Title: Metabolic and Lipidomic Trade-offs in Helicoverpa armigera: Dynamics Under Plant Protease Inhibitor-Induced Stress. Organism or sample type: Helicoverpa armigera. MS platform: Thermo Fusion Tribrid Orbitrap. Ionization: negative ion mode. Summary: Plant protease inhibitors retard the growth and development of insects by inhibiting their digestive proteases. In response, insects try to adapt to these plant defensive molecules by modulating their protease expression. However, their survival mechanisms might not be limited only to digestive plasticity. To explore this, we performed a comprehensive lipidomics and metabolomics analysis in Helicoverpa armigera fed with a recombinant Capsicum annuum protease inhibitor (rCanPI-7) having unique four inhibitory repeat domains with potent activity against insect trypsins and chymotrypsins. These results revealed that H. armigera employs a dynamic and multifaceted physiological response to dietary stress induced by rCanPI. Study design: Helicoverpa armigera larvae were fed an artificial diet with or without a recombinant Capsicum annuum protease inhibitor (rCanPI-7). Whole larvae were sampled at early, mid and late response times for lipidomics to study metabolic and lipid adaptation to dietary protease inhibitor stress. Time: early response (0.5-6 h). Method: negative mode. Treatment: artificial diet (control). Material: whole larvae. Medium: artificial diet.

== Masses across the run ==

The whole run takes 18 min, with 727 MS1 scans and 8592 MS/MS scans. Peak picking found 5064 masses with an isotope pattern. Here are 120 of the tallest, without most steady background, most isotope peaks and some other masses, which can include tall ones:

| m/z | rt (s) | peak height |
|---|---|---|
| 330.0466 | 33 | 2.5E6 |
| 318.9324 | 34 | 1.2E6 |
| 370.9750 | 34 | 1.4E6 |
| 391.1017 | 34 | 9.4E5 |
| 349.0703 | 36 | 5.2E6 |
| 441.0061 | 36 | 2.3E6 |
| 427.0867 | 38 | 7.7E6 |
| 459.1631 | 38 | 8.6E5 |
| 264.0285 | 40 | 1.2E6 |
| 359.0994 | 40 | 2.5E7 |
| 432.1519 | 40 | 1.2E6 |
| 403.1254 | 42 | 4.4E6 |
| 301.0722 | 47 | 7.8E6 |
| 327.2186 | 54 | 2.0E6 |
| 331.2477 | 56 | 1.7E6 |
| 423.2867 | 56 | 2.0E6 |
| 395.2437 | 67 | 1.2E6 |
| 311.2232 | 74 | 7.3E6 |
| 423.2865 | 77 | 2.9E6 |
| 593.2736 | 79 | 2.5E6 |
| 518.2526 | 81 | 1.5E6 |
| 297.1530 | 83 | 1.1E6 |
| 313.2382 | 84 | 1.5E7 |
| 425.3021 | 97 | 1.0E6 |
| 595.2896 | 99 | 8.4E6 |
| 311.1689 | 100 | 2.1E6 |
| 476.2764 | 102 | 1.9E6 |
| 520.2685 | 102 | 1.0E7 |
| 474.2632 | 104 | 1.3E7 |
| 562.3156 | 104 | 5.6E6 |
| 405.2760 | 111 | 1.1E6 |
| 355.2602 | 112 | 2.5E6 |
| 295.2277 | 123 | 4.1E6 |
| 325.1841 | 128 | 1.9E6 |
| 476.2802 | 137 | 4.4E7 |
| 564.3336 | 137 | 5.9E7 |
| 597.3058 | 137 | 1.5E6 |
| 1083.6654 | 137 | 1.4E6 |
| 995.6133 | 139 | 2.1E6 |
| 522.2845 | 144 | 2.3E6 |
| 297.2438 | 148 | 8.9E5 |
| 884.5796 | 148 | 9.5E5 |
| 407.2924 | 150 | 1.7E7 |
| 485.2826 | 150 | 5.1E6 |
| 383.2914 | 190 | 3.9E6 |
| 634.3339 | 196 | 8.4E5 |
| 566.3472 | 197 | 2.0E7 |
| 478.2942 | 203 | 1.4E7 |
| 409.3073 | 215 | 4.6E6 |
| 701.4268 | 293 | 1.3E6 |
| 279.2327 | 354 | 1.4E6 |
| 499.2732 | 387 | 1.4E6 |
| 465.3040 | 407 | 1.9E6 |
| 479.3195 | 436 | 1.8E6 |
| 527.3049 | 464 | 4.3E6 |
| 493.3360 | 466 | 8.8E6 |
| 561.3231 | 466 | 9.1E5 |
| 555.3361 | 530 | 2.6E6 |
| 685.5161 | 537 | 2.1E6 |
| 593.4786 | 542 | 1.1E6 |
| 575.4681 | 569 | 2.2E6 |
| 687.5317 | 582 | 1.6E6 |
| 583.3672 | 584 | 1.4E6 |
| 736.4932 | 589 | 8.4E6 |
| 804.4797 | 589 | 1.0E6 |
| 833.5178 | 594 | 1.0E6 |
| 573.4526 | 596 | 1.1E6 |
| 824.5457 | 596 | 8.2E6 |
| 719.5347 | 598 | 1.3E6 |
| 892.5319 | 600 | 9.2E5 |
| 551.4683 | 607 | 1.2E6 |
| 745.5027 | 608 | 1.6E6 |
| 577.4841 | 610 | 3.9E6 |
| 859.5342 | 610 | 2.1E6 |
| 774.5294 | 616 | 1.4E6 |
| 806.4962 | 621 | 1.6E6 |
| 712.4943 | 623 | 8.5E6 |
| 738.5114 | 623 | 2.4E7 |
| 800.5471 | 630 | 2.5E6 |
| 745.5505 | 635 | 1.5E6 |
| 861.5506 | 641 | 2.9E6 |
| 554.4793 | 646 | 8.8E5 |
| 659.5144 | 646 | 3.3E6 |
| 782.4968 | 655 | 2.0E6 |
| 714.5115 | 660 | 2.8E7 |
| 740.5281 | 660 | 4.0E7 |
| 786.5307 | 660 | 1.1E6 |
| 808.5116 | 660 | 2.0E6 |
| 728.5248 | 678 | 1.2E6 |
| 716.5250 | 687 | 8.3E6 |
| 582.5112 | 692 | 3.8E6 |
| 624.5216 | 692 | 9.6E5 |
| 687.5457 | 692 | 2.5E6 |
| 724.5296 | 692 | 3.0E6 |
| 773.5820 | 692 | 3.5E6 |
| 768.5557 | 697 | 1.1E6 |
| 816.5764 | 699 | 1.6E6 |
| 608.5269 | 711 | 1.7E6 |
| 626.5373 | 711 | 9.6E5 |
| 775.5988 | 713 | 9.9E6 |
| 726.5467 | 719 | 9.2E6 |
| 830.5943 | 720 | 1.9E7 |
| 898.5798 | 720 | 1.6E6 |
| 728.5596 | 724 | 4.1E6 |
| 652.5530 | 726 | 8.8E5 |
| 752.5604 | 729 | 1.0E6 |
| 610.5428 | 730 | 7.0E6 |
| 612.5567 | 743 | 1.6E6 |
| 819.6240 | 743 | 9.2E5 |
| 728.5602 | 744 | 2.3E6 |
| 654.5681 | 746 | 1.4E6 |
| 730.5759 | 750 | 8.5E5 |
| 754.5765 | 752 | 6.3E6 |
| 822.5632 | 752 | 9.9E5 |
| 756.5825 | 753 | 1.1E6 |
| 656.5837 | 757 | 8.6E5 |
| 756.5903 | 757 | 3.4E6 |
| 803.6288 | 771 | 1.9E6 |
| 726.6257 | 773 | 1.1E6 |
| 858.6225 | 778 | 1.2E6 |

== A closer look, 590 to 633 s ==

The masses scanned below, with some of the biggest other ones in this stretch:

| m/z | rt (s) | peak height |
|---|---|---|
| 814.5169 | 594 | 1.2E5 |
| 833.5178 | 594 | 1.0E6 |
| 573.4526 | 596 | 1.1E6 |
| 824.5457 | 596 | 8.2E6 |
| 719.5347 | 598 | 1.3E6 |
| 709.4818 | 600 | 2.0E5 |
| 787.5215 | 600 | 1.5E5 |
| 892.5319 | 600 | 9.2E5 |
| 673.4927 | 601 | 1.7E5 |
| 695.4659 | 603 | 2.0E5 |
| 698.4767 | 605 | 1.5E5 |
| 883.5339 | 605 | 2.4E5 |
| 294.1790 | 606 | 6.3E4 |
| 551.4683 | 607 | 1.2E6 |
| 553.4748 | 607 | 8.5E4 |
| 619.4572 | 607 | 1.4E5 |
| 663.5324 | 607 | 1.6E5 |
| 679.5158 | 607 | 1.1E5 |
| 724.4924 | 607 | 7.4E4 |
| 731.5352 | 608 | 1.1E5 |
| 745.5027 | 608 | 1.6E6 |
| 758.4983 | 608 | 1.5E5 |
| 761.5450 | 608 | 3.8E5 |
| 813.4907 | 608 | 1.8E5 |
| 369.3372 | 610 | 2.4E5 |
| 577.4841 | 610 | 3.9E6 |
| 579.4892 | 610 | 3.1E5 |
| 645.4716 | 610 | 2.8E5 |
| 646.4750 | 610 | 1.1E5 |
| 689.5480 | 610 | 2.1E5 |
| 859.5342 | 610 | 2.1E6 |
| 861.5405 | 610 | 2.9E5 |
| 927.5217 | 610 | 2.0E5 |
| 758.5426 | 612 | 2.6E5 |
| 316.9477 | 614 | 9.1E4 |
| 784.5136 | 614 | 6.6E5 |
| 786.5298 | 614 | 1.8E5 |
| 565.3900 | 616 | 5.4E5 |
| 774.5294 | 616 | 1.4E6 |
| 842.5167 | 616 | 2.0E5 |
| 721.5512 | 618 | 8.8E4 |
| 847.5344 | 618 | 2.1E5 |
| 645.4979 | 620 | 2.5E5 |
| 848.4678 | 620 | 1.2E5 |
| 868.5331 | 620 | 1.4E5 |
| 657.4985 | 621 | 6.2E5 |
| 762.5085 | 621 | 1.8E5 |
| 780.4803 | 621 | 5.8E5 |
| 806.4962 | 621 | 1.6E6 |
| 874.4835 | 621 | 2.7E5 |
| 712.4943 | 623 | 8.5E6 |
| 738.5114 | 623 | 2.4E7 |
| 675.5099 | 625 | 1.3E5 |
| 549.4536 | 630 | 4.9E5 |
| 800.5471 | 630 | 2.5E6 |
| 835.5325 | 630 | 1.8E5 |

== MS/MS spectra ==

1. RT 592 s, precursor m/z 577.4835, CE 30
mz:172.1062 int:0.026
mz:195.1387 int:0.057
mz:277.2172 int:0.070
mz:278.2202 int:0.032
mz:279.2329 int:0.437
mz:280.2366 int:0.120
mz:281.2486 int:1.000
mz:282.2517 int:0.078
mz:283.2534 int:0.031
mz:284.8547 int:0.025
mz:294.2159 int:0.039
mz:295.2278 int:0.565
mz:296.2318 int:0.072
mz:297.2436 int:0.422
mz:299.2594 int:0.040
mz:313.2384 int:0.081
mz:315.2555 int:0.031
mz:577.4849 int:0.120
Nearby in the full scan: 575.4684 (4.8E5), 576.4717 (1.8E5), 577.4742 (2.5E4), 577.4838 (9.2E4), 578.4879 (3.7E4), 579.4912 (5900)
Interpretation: Composition C36H65O5-; not identified further.
Annotated peaks:
- 195.1387 = C12H19O2-
- 277.2172 = C18H29O2-
- 279.2329 = C18H31O2-
- 281.2486 = C18H33O2-
- 295.2278 = C18H31O3-
- 297.2436 = C18H33O3-
- 313.2384 = C18H33O4-
- 577.4849 = C36H65O5- precursor

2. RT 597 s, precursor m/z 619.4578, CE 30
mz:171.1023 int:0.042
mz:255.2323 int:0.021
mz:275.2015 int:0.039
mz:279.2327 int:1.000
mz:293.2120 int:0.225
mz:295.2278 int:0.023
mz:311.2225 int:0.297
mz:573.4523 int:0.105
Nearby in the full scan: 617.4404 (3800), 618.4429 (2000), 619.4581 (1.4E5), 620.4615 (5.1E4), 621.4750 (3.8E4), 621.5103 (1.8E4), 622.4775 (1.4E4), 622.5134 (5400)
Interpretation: Composition C37H63O7-; not identified further. Another ion of the same compound would help confirm this.
Annotated peaks:
- 171.1023 = C9H15O3-
- 279.2327 = C18H31O2-
- 293.2120 = C18H29O3-
- 311.2225 = C18H31O4-
- 573.4523 = C36H61O5-

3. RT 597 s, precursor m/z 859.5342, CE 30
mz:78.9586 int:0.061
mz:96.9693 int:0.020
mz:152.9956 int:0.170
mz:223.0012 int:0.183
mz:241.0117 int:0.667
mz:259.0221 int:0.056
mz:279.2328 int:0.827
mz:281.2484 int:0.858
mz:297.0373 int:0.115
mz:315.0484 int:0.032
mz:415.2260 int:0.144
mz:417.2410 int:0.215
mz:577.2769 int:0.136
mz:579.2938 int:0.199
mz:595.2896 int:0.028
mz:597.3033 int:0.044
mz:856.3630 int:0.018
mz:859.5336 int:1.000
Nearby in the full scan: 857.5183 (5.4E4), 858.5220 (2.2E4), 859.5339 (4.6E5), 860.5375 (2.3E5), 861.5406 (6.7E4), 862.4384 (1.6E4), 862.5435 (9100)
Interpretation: Level 3: PI 18:1_18:2 | C45H81O13P | [M-H]-.
Annotated peaks:
- 78.9586 = O3P-
- 152.9956 = C3H6O5P-
- 223.0012 = C6H8O7P-
- 241.0117 = C6H10O8P-
- 259.0221 = C6H12O9P-
- 279.2328 = C18H31O2-
- 281.2484 = C18H33O2-
- 297.0373 = C9H14O9P-
- 417.2410 = C21H38O6P-
- 577.2769 = C27H46O11P-
- 579.2938 = C27H48O11P-
- 597.3033 = C27H50O12P-
- 859.5336 = C45H80O13P- precursor

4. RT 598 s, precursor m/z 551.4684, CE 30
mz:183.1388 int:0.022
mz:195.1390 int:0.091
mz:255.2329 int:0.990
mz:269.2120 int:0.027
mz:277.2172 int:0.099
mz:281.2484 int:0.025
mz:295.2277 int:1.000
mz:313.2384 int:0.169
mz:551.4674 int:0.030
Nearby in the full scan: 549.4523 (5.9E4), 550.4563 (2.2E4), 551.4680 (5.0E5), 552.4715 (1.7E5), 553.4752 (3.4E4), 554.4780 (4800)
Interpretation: Composition C34H63O5-; not identified further. Likely class: Fatty Acyls.
Annotated peaks:
- 195.1390 = C12H19O2-
- 255.2329 = C16H31O2-
- 277.2172 = C18H29O2-
- 295.2277 = C18H31O3-
- 313.2384 = C18H33O4-
- 551.4674 = C34H63O5- precursor

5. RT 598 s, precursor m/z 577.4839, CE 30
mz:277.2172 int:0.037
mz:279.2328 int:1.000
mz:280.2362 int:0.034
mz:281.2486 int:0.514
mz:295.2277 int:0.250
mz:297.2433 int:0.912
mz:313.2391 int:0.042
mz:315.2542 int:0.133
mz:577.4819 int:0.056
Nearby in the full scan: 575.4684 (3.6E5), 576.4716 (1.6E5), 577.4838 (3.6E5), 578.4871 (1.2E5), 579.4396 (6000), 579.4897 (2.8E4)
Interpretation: Composition C36H65O5-; not identified further. Likely class: Fatty Acyls.
Annotated peaks:
- 279.2328 = C18H31O2-
- 281.2486 = C18H33O2-
- 295.2277 = C18H31O3-
- 297.2433 = C18H33O3-
- 313.2391 = C18H33O4-
- 315.2542 = C18H35O4-
- 577.4819 = C36H65O5- precursor

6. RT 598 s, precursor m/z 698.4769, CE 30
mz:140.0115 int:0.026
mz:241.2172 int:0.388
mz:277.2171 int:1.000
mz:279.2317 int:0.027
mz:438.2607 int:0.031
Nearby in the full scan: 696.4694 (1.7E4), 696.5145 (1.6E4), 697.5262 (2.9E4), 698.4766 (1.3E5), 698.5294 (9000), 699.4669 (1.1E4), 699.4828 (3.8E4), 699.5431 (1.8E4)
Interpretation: PE 15:0_18:3, C38H70NO8P, [M-H]-; phosphatidylethanolamine by its class-specific fragments.
Annotated peaks:
- 241.2172 = C15H29O2-
- 277.2171 = C18H29O2-

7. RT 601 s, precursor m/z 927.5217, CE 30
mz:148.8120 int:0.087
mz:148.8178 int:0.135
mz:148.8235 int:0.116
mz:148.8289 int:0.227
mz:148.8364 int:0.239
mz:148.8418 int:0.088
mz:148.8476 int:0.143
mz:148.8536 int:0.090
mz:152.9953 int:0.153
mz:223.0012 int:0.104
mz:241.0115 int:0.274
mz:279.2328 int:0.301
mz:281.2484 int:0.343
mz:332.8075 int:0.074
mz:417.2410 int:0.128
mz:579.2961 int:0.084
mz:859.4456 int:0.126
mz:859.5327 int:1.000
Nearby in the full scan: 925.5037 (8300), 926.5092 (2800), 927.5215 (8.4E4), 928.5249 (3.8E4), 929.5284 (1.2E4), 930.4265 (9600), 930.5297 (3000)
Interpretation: Elutes with scan 3, and the two masses fit one molecule, C45H81O13P, as [M-H]- there and [M-H+HCOONa]- here. Lipid PI 36:3 (C45H81O13P, [M-H+HCOONa]-); chains and positions are not fixed. Another ion of the same compound would help confirm this.
Annotated peaks:
- 279.2328 = C18H31O2-
- 281.2484 = C18H33O2-
- 579.2961 = C27H48O11P-

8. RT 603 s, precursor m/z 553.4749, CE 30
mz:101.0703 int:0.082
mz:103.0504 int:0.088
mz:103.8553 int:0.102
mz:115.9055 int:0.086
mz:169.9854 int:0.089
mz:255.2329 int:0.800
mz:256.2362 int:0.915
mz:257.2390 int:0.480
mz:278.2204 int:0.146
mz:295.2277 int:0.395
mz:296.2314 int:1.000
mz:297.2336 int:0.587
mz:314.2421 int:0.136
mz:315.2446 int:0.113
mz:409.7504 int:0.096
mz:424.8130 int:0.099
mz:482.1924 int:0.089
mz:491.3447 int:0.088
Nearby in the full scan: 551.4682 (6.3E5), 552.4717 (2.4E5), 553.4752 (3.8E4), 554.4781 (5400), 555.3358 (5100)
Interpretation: Tentative composition C34H63O5-. What was isolated is the M+2 isotope of that ion.

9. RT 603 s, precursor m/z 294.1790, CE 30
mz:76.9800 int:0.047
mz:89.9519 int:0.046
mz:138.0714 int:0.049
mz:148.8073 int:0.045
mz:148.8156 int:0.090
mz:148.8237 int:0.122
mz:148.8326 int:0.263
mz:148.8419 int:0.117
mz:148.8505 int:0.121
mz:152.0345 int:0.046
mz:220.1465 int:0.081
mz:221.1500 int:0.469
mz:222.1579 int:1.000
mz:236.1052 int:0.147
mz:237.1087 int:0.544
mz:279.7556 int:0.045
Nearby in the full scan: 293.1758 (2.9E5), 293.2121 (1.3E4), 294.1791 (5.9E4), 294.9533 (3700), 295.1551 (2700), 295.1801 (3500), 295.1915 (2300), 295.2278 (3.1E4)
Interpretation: Composition C17H25O4-; not identified further. What was isolated is the M+1 isotope of that ion.

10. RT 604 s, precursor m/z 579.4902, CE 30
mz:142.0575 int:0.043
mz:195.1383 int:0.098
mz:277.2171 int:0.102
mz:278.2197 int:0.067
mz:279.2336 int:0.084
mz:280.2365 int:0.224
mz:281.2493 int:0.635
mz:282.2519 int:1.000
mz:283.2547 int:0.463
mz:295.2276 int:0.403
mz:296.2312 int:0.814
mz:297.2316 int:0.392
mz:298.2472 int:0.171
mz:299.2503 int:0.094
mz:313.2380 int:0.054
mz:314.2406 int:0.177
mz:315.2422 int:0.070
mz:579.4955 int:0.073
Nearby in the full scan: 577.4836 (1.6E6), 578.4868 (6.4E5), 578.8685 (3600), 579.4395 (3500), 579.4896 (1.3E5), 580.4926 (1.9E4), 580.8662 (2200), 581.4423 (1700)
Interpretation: Tentative composition C36H65O5-. What was isolated is the M+2 isotope of that ion.

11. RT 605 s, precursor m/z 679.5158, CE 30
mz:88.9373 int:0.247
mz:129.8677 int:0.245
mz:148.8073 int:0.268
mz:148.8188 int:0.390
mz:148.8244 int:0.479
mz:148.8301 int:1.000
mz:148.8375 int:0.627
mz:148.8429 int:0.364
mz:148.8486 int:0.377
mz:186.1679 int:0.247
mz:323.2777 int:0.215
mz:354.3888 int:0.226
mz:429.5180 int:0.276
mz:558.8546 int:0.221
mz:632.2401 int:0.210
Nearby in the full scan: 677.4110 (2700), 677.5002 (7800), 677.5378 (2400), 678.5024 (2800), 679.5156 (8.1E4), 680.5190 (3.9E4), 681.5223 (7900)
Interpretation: Tentative composition C40H71O8-. A better scan would help confirm this. Some main peaks are unassigned, so the spectrum may be mixed.

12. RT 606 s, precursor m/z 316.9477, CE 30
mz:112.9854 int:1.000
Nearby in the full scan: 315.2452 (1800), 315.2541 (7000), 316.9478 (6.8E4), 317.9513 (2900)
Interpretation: Reads as inorganic or metal-containing ion.

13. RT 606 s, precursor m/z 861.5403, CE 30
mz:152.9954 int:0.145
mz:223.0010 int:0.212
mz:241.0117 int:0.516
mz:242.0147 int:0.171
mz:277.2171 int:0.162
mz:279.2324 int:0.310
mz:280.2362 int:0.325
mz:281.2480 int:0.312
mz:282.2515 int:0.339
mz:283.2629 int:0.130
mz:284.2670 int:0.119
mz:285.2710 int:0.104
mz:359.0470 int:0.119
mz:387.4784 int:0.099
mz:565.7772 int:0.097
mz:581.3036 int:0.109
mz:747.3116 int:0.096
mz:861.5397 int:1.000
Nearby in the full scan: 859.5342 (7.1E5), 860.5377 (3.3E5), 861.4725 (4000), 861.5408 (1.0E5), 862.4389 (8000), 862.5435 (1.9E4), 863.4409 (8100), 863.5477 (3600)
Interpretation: Probably PI 36:3, C45H81O13P, as [M-H]-. What was isolated is the M+2 isotope of that ion.

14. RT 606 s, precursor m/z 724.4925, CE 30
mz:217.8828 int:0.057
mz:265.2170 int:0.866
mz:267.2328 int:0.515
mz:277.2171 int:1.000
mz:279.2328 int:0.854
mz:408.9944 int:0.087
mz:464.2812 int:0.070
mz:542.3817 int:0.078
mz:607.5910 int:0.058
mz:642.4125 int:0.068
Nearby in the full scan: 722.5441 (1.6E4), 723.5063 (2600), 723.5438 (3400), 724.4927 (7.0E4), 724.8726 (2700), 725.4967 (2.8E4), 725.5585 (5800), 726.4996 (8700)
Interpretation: C40H71NO8P-; most likely C40H72NO8P as [M-H]-. No structure assigned.
Annotated peaks:
- 265.2170 = C17H29O2-
- 267.2328 = C17H31O2-
- 277.2171 = C18H29O2-
- 279.2328 = C18H31O2-
- 542.3817 = C26H57NO8P-
- 642.4125 = C34H61NO8P-

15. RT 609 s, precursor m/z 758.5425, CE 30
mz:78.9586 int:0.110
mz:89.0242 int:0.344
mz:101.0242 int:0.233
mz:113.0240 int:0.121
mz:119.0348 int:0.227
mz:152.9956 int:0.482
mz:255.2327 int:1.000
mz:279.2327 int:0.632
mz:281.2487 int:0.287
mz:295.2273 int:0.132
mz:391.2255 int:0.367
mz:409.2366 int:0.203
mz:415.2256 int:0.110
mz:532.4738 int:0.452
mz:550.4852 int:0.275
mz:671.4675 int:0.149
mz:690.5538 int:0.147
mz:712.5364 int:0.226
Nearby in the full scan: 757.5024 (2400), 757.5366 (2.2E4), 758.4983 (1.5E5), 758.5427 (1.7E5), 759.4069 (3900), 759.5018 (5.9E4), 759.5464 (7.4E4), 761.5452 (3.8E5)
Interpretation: Composition C41H76NO11-; not identified further.
Annotated peaks:
- 89.0242 = C3H5O3-
- 101.0242 = C4H5O3-
- 113.0240 = C5H5O3-
- 119.0348 = C4H7O4-
- 255.2327 = C16H31O2-
- 279.2327 = C18H31O2-
- 281.2487 = C18H33O2-
- 295.2273 = C18H31O3-
- 409.2366 = C26H33O4-
- 415.2256 = C28H31O3-
- 532.4738 = C34H62NO3-
- 550.4852 = C34H64NO4-
- 712.5364 = C40H74NO9-

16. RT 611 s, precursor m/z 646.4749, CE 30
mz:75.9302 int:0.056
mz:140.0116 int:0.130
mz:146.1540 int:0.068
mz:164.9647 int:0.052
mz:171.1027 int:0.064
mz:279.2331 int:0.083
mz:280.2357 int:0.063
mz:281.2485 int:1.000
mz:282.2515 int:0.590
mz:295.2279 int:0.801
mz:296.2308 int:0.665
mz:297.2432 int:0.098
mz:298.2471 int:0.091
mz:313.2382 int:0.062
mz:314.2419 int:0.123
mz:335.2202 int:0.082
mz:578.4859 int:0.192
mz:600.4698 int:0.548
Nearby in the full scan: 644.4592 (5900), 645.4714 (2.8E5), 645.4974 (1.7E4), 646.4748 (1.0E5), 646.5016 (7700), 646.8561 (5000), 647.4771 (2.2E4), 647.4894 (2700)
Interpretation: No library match. No formula scored well. Losses from the precursor: CH2O2 to 600.4698.

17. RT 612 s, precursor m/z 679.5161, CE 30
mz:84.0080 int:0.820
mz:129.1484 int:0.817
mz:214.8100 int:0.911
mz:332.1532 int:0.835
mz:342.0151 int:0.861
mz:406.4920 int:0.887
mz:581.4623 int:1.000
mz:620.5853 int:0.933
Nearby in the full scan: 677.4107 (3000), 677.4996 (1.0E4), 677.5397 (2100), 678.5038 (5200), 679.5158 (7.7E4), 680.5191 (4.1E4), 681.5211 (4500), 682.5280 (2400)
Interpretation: Tentative composition C40H71O8-. A better scan would help confirm this. Some main peaks are unassigned, so the spectrum may be mixed.

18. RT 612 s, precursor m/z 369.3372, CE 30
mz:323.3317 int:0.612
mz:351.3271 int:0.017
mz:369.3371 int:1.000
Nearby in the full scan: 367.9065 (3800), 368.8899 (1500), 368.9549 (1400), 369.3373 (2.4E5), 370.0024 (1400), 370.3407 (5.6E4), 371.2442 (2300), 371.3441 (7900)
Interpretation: Composition C23H45O3-; not identified further.
Annotated peaks:
- 323.3317 = C22H43O-
- 369.3371 = C23H45O3- precursor

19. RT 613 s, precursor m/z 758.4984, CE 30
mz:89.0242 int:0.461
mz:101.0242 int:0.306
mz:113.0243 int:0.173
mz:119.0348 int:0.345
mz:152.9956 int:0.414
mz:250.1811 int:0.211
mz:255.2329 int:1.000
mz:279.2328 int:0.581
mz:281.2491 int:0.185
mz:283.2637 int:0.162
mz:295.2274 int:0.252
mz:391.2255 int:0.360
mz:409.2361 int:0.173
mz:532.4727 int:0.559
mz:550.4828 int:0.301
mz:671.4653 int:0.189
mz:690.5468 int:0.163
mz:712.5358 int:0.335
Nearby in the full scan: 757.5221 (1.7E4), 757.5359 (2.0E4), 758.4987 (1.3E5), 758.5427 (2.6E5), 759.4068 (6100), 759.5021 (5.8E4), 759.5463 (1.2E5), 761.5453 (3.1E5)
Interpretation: Composition C40H73NO10P-; not identified further.
Annotated peaks:
- 89.0242 = C3H5O3-
- 101.0242 = C4H5O3-
- 113.0243 = C5H5O3-
- 119.0348 = C4H7O4-
- 152.9956 = C3H6O5P-
- 250.1811 = C15H24NO2-
- 255.2329 = C16H31O2-
- 279.2328 = C18H31O2-
- 281.2491 = C18H33O2-
- 283.2637 = C18H35O2-
- 295.2274 = C18H31O3-
- 391.2255 = C19H36O6P-
- 532.4727 = C34H62NO3-
- 550.4828 = C34H64NO4-
- 671.4653 = C37H68O8P-

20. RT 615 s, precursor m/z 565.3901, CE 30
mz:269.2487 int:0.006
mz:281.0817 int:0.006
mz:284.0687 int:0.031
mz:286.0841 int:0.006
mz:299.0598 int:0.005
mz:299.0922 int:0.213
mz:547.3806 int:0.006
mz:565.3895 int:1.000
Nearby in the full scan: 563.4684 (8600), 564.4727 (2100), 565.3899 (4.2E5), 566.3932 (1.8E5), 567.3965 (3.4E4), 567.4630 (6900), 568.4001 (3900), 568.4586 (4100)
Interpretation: C36H53O5-; most likely C36H54O5 as [M-H]-. No structure assigned.
Annotated peaks:
- 284.0687 = C16H12O5-•
- 299.0922 = C17H15O5-
- 565.3895 = C36H53O5- precursor

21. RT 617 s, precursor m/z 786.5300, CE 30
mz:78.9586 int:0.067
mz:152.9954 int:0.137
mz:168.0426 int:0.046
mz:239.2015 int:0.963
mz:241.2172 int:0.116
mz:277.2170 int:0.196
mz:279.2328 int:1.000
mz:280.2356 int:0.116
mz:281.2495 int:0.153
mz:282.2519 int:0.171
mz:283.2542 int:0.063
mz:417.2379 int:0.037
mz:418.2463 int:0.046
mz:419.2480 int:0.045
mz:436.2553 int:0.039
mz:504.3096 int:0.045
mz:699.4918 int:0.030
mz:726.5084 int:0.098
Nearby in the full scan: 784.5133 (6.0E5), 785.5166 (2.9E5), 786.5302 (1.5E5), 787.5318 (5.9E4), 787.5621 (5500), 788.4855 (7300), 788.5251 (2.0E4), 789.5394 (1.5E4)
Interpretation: Fragments are those of a phosphatidylcholine. Mass fits PC 15:1_18:2, C41H76NO8P, as [M+HCOO]-. Chain lengths come from the fragments; sn-positions and double-bond positions are open.
Annotated peaks:
- 78.9586 = O3P-
- 152.9954 = C3H6O5P-
- 168.0426 = C4H11NO4P-
- 239.2015 = C15H27O2-
- 241.2172 = C15H29O2-
- 277.2170 = C18H29O2-
- 279.2328 = C18H31O2-
- 281.2495 = C18H33O2-
- 504.3096 = C25H47NO7P-
- 726.5084 = C40H73NO8P-

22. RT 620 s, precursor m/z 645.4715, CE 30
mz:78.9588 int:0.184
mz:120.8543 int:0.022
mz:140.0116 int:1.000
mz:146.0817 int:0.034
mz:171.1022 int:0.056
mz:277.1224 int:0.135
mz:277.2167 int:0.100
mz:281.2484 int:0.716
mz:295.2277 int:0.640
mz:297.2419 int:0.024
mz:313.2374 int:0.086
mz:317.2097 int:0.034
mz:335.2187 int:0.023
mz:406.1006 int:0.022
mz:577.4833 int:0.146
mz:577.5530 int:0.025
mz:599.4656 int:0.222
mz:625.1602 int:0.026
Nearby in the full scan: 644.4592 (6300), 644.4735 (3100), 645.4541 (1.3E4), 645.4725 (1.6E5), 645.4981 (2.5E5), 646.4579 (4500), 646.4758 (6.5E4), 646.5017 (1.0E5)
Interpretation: Composition C37H66NaO7-; not identified further. Another ion of the same compound would help confirm this.
Annotated peaks:
- 140.0116 = C6H4O4-•
- 171.1022 = C9H15O3-
- 277.2167 = C18H29O2-
- 281.2484 = C18H33O2-
- 295.2277 = C18H31O3-
- 313.2374 = C18H33O4-
- 599.4656 = C36H64NaO5-

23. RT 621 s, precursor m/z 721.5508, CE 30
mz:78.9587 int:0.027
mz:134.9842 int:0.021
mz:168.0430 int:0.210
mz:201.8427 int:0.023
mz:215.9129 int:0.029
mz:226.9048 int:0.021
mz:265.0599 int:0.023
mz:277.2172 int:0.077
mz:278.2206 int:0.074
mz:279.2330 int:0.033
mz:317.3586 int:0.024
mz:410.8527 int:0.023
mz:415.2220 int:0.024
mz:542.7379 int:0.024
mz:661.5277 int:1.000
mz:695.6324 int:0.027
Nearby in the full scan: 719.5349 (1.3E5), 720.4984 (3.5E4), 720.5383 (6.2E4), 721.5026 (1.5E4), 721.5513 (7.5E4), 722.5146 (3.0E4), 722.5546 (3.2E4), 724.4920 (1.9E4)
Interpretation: Level 3: SM 32:0;O2 | C37H77N2O6P | [M+HCOO]-.
Annotated peaks:
- 168.0430 = C4H11NO4P-
- 277.2172 = C18H29O2-
- 661.5277 = C36H74N2O6P-

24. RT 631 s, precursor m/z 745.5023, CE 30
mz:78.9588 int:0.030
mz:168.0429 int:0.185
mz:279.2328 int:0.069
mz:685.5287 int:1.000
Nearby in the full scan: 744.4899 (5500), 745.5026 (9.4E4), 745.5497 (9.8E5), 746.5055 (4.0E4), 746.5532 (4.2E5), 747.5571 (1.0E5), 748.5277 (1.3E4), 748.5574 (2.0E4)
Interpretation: Tentative composition C40H74O10P-. Another ion of the same compound would help confirm this. The spectrum may be mixed.

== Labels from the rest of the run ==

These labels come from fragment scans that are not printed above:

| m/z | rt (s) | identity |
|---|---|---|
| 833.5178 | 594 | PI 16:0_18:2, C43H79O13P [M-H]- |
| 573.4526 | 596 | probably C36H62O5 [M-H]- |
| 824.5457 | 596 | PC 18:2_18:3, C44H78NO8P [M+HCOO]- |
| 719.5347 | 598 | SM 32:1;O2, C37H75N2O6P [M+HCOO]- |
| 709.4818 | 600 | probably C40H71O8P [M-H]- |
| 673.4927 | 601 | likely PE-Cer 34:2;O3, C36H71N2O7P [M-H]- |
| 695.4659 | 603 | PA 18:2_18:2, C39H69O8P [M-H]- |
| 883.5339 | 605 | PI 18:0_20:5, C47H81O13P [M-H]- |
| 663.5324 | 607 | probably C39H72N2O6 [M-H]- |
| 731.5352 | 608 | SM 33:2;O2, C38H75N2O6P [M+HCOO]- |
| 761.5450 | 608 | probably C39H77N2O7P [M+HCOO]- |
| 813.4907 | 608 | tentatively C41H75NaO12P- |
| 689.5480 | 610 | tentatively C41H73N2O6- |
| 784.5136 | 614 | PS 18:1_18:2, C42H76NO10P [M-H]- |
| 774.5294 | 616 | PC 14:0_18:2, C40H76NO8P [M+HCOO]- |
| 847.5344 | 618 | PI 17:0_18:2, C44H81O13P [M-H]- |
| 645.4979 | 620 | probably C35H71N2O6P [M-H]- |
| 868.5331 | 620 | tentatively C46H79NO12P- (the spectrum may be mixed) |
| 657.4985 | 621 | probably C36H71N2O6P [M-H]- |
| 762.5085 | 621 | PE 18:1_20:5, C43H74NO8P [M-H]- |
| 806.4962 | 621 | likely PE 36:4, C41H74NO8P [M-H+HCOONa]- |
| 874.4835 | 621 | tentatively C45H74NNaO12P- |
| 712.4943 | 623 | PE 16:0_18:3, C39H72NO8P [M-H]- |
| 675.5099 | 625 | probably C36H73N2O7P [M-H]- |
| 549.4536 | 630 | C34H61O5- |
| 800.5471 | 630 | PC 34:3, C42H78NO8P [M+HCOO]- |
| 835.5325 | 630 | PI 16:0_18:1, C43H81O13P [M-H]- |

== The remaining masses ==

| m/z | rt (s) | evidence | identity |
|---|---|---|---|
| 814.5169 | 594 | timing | probably [M+Cl]- of the molecule that gives 824.5457 (PC 18:2_18:3) |
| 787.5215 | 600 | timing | probably [M+HCOO+HCOONa]- of the molecule that gives 719.5347 (SM 32:1;O2) |
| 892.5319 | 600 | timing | probably [M+HCOO+HCOONa]- of the molecule that gives 824.5457 (PC 18:2_18:3) |
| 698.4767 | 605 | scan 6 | PE 15:0_18:3, C38H70NO8P [M-H]- |
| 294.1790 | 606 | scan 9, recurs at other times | perhaps an isotope peak of C17H25O4- (perhaps background, or a peak's tail) |
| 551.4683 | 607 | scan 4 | C34H63O5- |
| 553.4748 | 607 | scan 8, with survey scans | probably an isotope peak of 551.4683 |
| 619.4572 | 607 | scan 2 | probably C37H63O7- |
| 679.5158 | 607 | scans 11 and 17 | tentatively C40H71O8- (the spectrum may be mixed) |
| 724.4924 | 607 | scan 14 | probably C40H72NO8P [M-H]- |
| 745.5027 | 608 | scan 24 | tentatively C40H74O10P- (the spectrum may be mixed) |
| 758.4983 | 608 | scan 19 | C40H73NO10P- |
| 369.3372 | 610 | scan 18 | C23H45O3- |
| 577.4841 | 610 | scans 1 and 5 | C36H65O5- |
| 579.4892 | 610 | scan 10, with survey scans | probably an isotope peak of 577.4841 |
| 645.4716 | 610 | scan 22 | probably C37H66NaO7- |
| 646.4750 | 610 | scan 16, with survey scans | probably an isotope peak of 645.4716 |
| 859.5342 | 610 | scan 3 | PI 18:1_18:2, C45H81O13P [M-H]- |
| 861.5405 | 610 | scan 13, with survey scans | probably an isotope peak of 859.5342 |
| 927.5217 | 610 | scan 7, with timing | probably [M-H+HCOONa]- of the molecule that gives 859.5342 (PI 18:1_18:2) |
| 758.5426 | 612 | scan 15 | C41H76NO11- |
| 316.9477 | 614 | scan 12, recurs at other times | probably an inorganic or metal-containing ion (perhaps background, or a peak's tail) |
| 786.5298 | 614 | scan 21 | PC 15:1_18:2, C41H76NO8P [M+HCOO]- |
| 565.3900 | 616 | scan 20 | probably C36H54O5 [M-H]- |
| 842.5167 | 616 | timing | probably [M+HCOO+HCOONa]- of the molecule that gives 774.5294 (PC 14:0_18:2) |
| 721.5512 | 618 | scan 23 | SM 32:0;O2, C37H77N2O6P [M+HCOO]- |
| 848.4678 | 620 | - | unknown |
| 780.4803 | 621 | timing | probably [M-H+HCOONa]- of the molecule that gives 712.4943 (PE 16:0_18:3) |
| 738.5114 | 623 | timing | probably [M-H]- of the molecule that gives 806.4962 (likely PE 36:4) |

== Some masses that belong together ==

- At 596 s, 3 masses probably come from one molecule, PC 18:2_18:3 (C44H78NO8P): 824.5457 [M+HCOO]-, 814.5169 [M+Cl]- and 892.5319 [M+HCOO+HCOONa]-.
- At 598 s, 2 masses probably come from one molecule, SM 32:1;O2 (C37H75N2O6P): 719.5347 [M+HCOO]- and 787.5215 [M+HCOO+HCOONa]-.
- At 610 s, 2 masses probably come from one molecule, PI 18:1_18:2 (C45H81O13P): 859.5342 [M-H]- and 927.5217 [M-H+HCOONa]-.
- At 616 s, 2 masses probably come from one molecule, PC 14:0_18:2 (C40H76NO8P): 774.5294 [M+HCOO]- and 842.5167 [M+HCOO+HCOONa]-.
- At 621 s, 2 masses probably come from one molecule, likely PE 36:4 (C41H74NO8P): 806.4962 [M-H+HCOONa]- and 738.5114 [M-H]-.
- At 623 s, 2 masses probably come from one molecule, PE 16:0_18:3 (C39H72NO8P): 712.4943 [M-H]- and 780.4803 [M-H+HCOONa]-.